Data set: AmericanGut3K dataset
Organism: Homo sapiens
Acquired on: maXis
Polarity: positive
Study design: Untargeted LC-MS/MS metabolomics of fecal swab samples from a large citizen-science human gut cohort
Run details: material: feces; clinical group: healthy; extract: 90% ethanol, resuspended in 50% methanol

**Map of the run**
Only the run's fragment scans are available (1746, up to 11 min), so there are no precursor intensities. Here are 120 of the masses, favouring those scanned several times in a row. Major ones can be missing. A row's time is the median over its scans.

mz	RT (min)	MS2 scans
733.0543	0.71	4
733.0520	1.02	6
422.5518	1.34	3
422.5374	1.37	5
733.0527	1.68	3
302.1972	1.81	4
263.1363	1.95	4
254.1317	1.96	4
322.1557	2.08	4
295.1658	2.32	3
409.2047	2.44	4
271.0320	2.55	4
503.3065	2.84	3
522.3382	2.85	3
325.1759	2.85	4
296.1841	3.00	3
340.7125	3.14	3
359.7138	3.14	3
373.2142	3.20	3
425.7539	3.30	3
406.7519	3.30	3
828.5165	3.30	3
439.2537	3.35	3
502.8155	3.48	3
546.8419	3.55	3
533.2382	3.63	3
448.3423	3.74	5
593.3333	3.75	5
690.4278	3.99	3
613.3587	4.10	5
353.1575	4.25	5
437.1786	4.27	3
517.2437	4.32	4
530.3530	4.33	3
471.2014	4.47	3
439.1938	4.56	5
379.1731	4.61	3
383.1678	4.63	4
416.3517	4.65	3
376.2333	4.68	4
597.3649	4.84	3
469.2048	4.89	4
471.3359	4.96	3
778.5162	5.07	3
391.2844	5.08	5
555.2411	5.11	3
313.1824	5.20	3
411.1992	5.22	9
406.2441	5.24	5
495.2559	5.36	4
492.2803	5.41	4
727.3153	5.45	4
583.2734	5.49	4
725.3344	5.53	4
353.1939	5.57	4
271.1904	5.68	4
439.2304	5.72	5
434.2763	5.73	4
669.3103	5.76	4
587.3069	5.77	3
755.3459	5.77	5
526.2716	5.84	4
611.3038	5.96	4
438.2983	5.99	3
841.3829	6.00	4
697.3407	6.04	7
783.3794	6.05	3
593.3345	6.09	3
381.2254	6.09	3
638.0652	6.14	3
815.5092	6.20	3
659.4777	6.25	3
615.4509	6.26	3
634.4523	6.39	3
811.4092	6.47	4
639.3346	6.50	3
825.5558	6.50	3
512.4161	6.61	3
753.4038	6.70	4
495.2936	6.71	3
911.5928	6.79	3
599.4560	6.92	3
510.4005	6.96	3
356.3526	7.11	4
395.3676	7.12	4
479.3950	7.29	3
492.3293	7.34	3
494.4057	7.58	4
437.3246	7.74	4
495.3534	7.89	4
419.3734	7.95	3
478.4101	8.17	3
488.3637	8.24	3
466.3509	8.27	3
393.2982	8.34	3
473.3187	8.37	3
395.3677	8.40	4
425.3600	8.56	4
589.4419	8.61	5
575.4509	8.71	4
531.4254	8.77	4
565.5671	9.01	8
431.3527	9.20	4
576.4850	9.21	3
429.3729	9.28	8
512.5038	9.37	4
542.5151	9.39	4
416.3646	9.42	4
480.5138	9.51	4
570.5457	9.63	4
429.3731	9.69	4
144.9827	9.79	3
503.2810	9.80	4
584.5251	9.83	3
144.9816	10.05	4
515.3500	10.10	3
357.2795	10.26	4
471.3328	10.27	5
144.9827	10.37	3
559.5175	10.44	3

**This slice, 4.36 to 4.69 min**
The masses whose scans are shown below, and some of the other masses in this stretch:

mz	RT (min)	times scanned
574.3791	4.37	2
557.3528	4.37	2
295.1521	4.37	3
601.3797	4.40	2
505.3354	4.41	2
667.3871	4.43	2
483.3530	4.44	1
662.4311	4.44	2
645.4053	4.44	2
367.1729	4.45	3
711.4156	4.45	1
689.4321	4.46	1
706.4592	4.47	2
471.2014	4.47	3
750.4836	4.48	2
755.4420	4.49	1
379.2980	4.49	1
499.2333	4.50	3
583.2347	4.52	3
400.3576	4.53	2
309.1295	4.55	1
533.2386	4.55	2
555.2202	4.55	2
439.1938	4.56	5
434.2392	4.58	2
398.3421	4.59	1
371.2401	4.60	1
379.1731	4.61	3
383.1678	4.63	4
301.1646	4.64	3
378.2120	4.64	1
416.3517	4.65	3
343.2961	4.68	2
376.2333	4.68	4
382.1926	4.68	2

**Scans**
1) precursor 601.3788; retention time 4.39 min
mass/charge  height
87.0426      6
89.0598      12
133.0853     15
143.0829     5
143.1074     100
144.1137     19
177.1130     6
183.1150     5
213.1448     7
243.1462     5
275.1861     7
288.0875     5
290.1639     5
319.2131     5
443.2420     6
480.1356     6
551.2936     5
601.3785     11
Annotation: Ion formula probably C28H57O13+. This scan alone may not settle the call.

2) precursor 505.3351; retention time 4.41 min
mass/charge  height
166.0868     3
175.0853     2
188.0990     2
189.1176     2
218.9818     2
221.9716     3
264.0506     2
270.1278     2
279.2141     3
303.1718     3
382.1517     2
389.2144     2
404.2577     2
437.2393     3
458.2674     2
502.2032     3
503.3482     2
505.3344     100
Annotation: Ion formula probably C26H49O9+. This scan alone may not settle the call.

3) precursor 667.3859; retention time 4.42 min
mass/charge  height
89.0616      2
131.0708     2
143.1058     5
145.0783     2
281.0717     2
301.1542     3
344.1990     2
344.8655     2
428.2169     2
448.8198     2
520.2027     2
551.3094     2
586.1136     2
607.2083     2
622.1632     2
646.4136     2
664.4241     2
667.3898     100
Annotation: Ion formula probably C30H60NaO14+. This ion alone may not settle the call.

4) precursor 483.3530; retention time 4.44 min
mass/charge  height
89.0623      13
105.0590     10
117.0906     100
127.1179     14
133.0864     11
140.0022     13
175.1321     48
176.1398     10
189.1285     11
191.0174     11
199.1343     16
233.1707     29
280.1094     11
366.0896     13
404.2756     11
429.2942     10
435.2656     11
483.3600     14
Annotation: [M+H]+ of C24H50O9; best candidate, uncertain: PPG (8), CC(O)COC(C)COC(C)COC(C)COC(C)COC(C)COC(C)COC(C)CO. (p = 0.54).
Possible structures for C24H50O9 [M+H]+ (probability):
PPG (8), CC(O)COC(C)COC(C)COC(C)COC(C)COC(C)COC(C)COC(C)CO 0.54
CC(O)COC(C)COC(C)COC(C)COCC(C)OCC(C)OCC(C)OCC(C)O 0.08
other 0.38
Peak assignments:
175.1321 = C9H19O3+
117.0906 = C6H13O2+

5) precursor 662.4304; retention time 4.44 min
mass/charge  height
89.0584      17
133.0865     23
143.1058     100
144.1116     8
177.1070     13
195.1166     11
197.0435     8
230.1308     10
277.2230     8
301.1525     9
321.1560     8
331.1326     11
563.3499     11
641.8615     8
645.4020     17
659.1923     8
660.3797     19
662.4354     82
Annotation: The ion is C30H64NO14+. This scan alone may not settle the call. (p = 0.92).
Peak assignments:
662.4354 = C30H64NO14+ precursor
645.4020 = C30H61O14+ (NH3 lost)
230.1308 = C15H18O2+•
197.0435 = C9H9O5+
195.1166 = C15H15+
143.1058 = C8H15O2+

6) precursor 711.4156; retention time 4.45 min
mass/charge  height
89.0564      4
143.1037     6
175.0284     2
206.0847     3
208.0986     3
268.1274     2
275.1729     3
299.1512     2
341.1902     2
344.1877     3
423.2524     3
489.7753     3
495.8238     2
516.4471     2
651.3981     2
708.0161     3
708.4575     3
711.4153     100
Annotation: Ion formula probably C32H64NaO15+. This ion alone may not settle the call.

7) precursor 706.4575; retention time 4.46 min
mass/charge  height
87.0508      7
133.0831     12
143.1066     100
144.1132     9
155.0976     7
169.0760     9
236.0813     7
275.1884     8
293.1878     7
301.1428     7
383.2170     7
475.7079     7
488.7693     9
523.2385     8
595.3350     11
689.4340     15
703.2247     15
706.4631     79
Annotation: Small ions: 143.1066 C8H15O2+. Formula candidates: C45H60N3O4+, score 0.19. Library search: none.

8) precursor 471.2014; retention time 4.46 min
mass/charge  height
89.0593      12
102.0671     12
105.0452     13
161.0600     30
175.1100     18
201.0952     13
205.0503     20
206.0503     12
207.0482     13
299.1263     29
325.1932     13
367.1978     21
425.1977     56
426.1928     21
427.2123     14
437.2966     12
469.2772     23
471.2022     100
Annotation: [M+H]+ of C26H30O8; best candidate, uncertain: Limonin, CC1(C)OC2CC(=O)OCC23C1CC(=O)C1(C)C3CCC2(C)C(c3ccoc3)OC(=O)C3OC321.

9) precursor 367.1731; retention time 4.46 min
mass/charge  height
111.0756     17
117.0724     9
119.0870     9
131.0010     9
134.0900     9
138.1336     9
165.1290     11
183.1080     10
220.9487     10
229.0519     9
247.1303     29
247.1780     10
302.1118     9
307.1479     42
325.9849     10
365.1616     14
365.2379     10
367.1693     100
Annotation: Ion formula probably C17H28NaO7+. This scan alone may not settle the call.

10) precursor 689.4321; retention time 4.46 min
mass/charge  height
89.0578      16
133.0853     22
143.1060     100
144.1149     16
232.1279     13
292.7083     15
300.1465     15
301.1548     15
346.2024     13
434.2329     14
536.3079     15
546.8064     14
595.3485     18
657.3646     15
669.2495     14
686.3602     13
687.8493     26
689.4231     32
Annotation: Ion formula probably C32H65O15+. This ion alone may not settle the call.

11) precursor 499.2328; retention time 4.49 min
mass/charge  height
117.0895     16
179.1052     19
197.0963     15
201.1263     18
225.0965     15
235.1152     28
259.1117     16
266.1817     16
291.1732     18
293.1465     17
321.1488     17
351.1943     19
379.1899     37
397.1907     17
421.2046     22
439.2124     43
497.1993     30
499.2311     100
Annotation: Ion formula probably C28H35O8+.

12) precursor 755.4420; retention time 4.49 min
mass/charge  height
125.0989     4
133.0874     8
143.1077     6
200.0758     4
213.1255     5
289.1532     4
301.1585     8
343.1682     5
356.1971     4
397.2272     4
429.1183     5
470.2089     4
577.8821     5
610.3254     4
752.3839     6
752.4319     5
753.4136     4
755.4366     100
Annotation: Ion formula probably C34H68NaO16+. This ion alone may not settle the call.

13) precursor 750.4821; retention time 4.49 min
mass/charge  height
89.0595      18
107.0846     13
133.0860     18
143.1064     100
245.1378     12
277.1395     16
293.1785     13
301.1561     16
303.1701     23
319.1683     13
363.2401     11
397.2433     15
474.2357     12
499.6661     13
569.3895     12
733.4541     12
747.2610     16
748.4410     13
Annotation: C34H72NO16+; most likely C34H68O16 as [M+NH4]+. No structure assigned. This scan alone may not settle the call. (p = 0.75).
Possible structures for C34H68O16 [M+NH4]+ (probability):
CCCCCC(=O)OCCOCCOCCOCCOCCOCCOCCOCCOCCOCCOCCOCCOCCOCCO (in silico) 0.14
other 0.86
Peak assignments:
733.4541 = C34H69O16+ (NH3 lost)
569.3895 = C28H57O11+
397.2433 = C18H37O9+
363.2401 = C21H33NO4+•
319.1683 = C22H23O2+
293.1785 = C20H23NO+•
245.1378 = C12H21O5+
143.1064 = C8H15O2+
107.0846 = C8H11+
89.0595 = C4H9O2+

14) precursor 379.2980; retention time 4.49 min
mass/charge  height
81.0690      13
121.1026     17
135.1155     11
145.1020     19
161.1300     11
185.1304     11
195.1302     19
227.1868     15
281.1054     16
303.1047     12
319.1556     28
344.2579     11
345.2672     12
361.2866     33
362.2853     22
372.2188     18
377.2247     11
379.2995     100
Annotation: Neutral losses: H2O to 361.2866. Small ions: 81.0690 C6H9+. Formula: undetermined. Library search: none.

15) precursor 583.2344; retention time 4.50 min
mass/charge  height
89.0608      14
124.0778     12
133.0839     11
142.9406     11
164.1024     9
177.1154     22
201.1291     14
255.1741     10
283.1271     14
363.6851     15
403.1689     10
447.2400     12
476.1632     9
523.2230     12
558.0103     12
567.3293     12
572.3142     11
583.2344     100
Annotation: Ion formula probably C28H39O13+. This scan alone may not settle the call.

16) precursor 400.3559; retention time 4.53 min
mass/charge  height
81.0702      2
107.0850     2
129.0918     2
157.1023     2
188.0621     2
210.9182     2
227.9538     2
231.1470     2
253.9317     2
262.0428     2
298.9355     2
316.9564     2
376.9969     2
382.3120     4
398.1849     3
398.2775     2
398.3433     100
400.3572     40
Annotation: The ion is C27H46NO+. This scan alone may not settle the call.

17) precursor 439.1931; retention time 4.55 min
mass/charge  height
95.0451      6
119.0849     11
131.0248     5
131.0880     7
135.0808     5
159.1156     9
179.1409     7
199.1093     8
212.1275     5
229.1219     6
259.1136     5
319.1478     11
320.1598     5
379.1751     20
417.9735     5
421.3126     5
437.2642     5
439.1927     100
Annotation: Ion formula probably C20H32NaO9+.

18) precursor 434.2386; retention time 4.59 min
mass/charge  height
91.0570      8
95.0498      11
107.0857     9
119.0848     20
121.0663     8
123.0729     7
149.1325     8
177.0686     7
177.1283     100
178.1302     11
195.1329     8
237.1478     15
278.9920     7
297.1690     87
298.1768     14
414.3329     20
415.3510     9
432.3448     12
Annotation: Ion formula probably C20H36NO9+. This scan alone may not settle the call. (p = 0.82).
Peak assignments:
298.1768 = C16H26O5+•
297.1690 = C16H25O5+
237.1478 = C14H21O3+
177.0686 = C14H9+
149.1325 = C11H17+
119.0848 = C9H11+
107.0857 = C8H11+
95.0498 = C6H7O+

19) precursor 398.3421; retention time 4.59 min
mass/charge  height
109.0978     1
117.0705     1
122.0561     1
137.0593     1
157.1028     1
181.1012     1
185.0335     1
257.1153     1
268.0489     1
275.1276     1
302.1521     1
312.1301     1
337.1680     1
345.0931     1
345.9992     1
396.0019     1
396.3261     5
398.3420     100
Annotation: Ion formula probably C27H44NO+.

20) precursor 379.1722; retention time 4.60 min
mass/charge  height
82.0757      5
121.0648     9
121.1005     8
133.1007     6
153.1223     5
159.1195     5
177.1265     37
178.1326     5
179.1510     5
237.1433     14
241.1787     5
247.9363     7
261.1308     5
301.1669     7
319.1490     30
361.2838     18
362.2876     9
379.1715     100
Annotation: Ion formula probably C18H28NaO7+. (p = 0.54).
Peak assignments:
379.1715 = C18H28NaO7+ precursor
319.1490 = C16H24NaO5+ (C2H4O2 lost)
261.1308 = C10H22NaO6+
241.1787 = C14H25O3+
177.1265 = C12H17O+
121.1005 = C9H13+
121.0648 = C8H9O+

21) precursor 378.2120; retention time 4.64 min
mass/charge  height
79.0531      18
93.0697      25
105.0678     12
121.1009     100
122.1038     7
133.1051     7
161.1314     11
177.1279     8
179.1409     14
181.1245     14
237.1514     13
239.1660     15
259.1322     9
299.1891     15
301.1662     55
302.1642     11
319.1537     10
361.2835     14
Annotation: Ion formula probably C17H32NO8+. This scan alone may not settle the call.

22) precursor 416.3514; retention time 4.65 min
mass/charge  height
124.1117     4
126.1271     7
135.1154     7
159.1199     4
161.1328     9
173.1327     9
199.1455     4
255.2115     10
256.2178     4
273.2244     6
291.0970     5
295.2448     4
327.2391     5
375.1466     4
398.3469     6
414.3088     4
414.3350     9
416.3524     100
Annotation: [M+H]+ of C27H45NO2; best candidate, uncertain: Tomatidine, CC1CCC2(NC1)OC1CC3C4CCC5CC(O)CCC5(C)C4CCC3(C)C1C2C.

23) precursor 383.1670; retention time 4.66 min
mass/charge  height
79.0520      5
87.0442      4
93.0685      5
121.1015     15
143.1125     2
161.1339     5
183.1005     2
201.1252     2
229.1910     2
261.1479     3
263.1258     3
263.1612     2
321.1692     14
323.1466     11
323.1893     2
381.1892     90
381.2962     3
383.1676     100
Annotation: C17H28NaO8+; most likely C17H28O8 as [M+Na]+. No structure assigned.

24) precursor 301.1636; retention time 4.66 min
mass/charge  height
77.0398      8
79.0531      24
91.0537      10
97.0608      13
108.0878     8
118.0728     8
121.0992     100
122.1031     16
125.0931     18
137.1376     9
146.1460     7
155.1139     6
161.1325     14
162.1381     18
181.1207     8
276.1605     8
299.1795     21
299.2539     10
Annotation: The ion is C15H25O6+. This scan alone may not settle the call. Some main peaks are unassigned, so the spectrum may be mixed.

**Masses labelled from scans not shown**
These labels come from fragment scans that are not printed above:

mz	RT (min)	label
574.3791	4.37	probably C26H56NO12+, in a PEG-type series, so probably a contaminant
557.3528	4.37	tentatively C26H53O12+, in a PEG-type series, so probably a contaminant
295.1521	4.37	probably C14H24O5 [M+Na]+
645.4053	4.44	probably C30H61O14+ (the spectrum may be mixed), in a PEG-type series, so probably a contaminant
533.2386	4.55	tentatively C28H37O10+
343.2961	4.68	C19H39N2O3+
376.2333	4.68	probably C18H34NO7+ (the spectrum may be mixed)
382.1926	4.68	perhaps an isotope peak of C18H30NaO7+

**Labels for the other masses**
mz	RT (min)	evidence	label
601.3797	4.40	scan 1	tentatively C28H57O13+, in a PEG-type series, so probably a contaminant
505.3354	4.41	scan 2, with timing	tentatively C26H49O9+, though it may just be [M+Na]+ of the molecule that gives 483.3530 (tentatively PPG (8)), usually a lab contaminant
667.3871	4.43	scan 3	tentatively C30H60NaO14+
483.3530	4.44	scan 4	tentatively PPG (8), C24H50O9 [M+H]+, usually a lab contaminant
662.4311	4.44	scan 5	probably C30H64NO14+
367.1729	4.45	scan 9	tentatively C17H28NaO7+
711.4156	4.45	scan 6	tentatively C32H64NaO15+
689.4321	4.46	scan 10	tentatively C32H65O15+, in a PEG-type series, so probably a contaminant
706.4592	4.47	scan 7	unknown
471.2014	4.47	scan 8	tentatively Limonin, C26H30O8 [M+H]+
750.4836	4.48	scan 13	probably C34H68O16 [M+NH4]+
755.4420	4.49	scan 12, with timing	probably [M+Na]+ of the molecule that gives 750.4836 (C34H68O16)
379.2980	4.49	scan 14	unknown
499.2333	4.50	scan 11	tentatively C28H35O8+
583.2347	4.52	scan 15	tentatively C28H39O13+
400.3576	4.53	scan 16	probably C27H46NO+
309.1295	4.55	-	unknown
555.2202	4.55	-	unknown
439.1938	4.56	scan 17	tentatively C20H32NaO9+
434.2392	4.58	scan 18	tentatively C20H36NO9+
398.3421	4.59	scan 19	tentatively C27H44NO+
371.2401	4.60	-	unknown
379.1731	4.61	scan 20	tentatively C18H28NaO7+
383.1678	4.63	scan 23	probably C17H28O8 [M+Na]+
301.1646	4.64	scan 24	probably C15H25O6+ (the spectrum may be mixed)
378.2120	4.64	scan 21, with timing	probably [M+NH4]+ of the molecule that gives 383.1678 (C17H28O8)
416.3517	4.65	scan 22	tentatively Tomatidine, C27H45NO2 [M+H]+

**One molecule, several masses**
- At 4.48 min, 2 masses probably come from one molecule, C34H68O16: 750.4836 [M+NH4]+ and 755.4420 [M+Na]+.
- At 4.63 min, 2 masses probably come from one molecule, C17H28O8: 383.1678 [M+Na]+ and 378.2120 [M+NH4]+.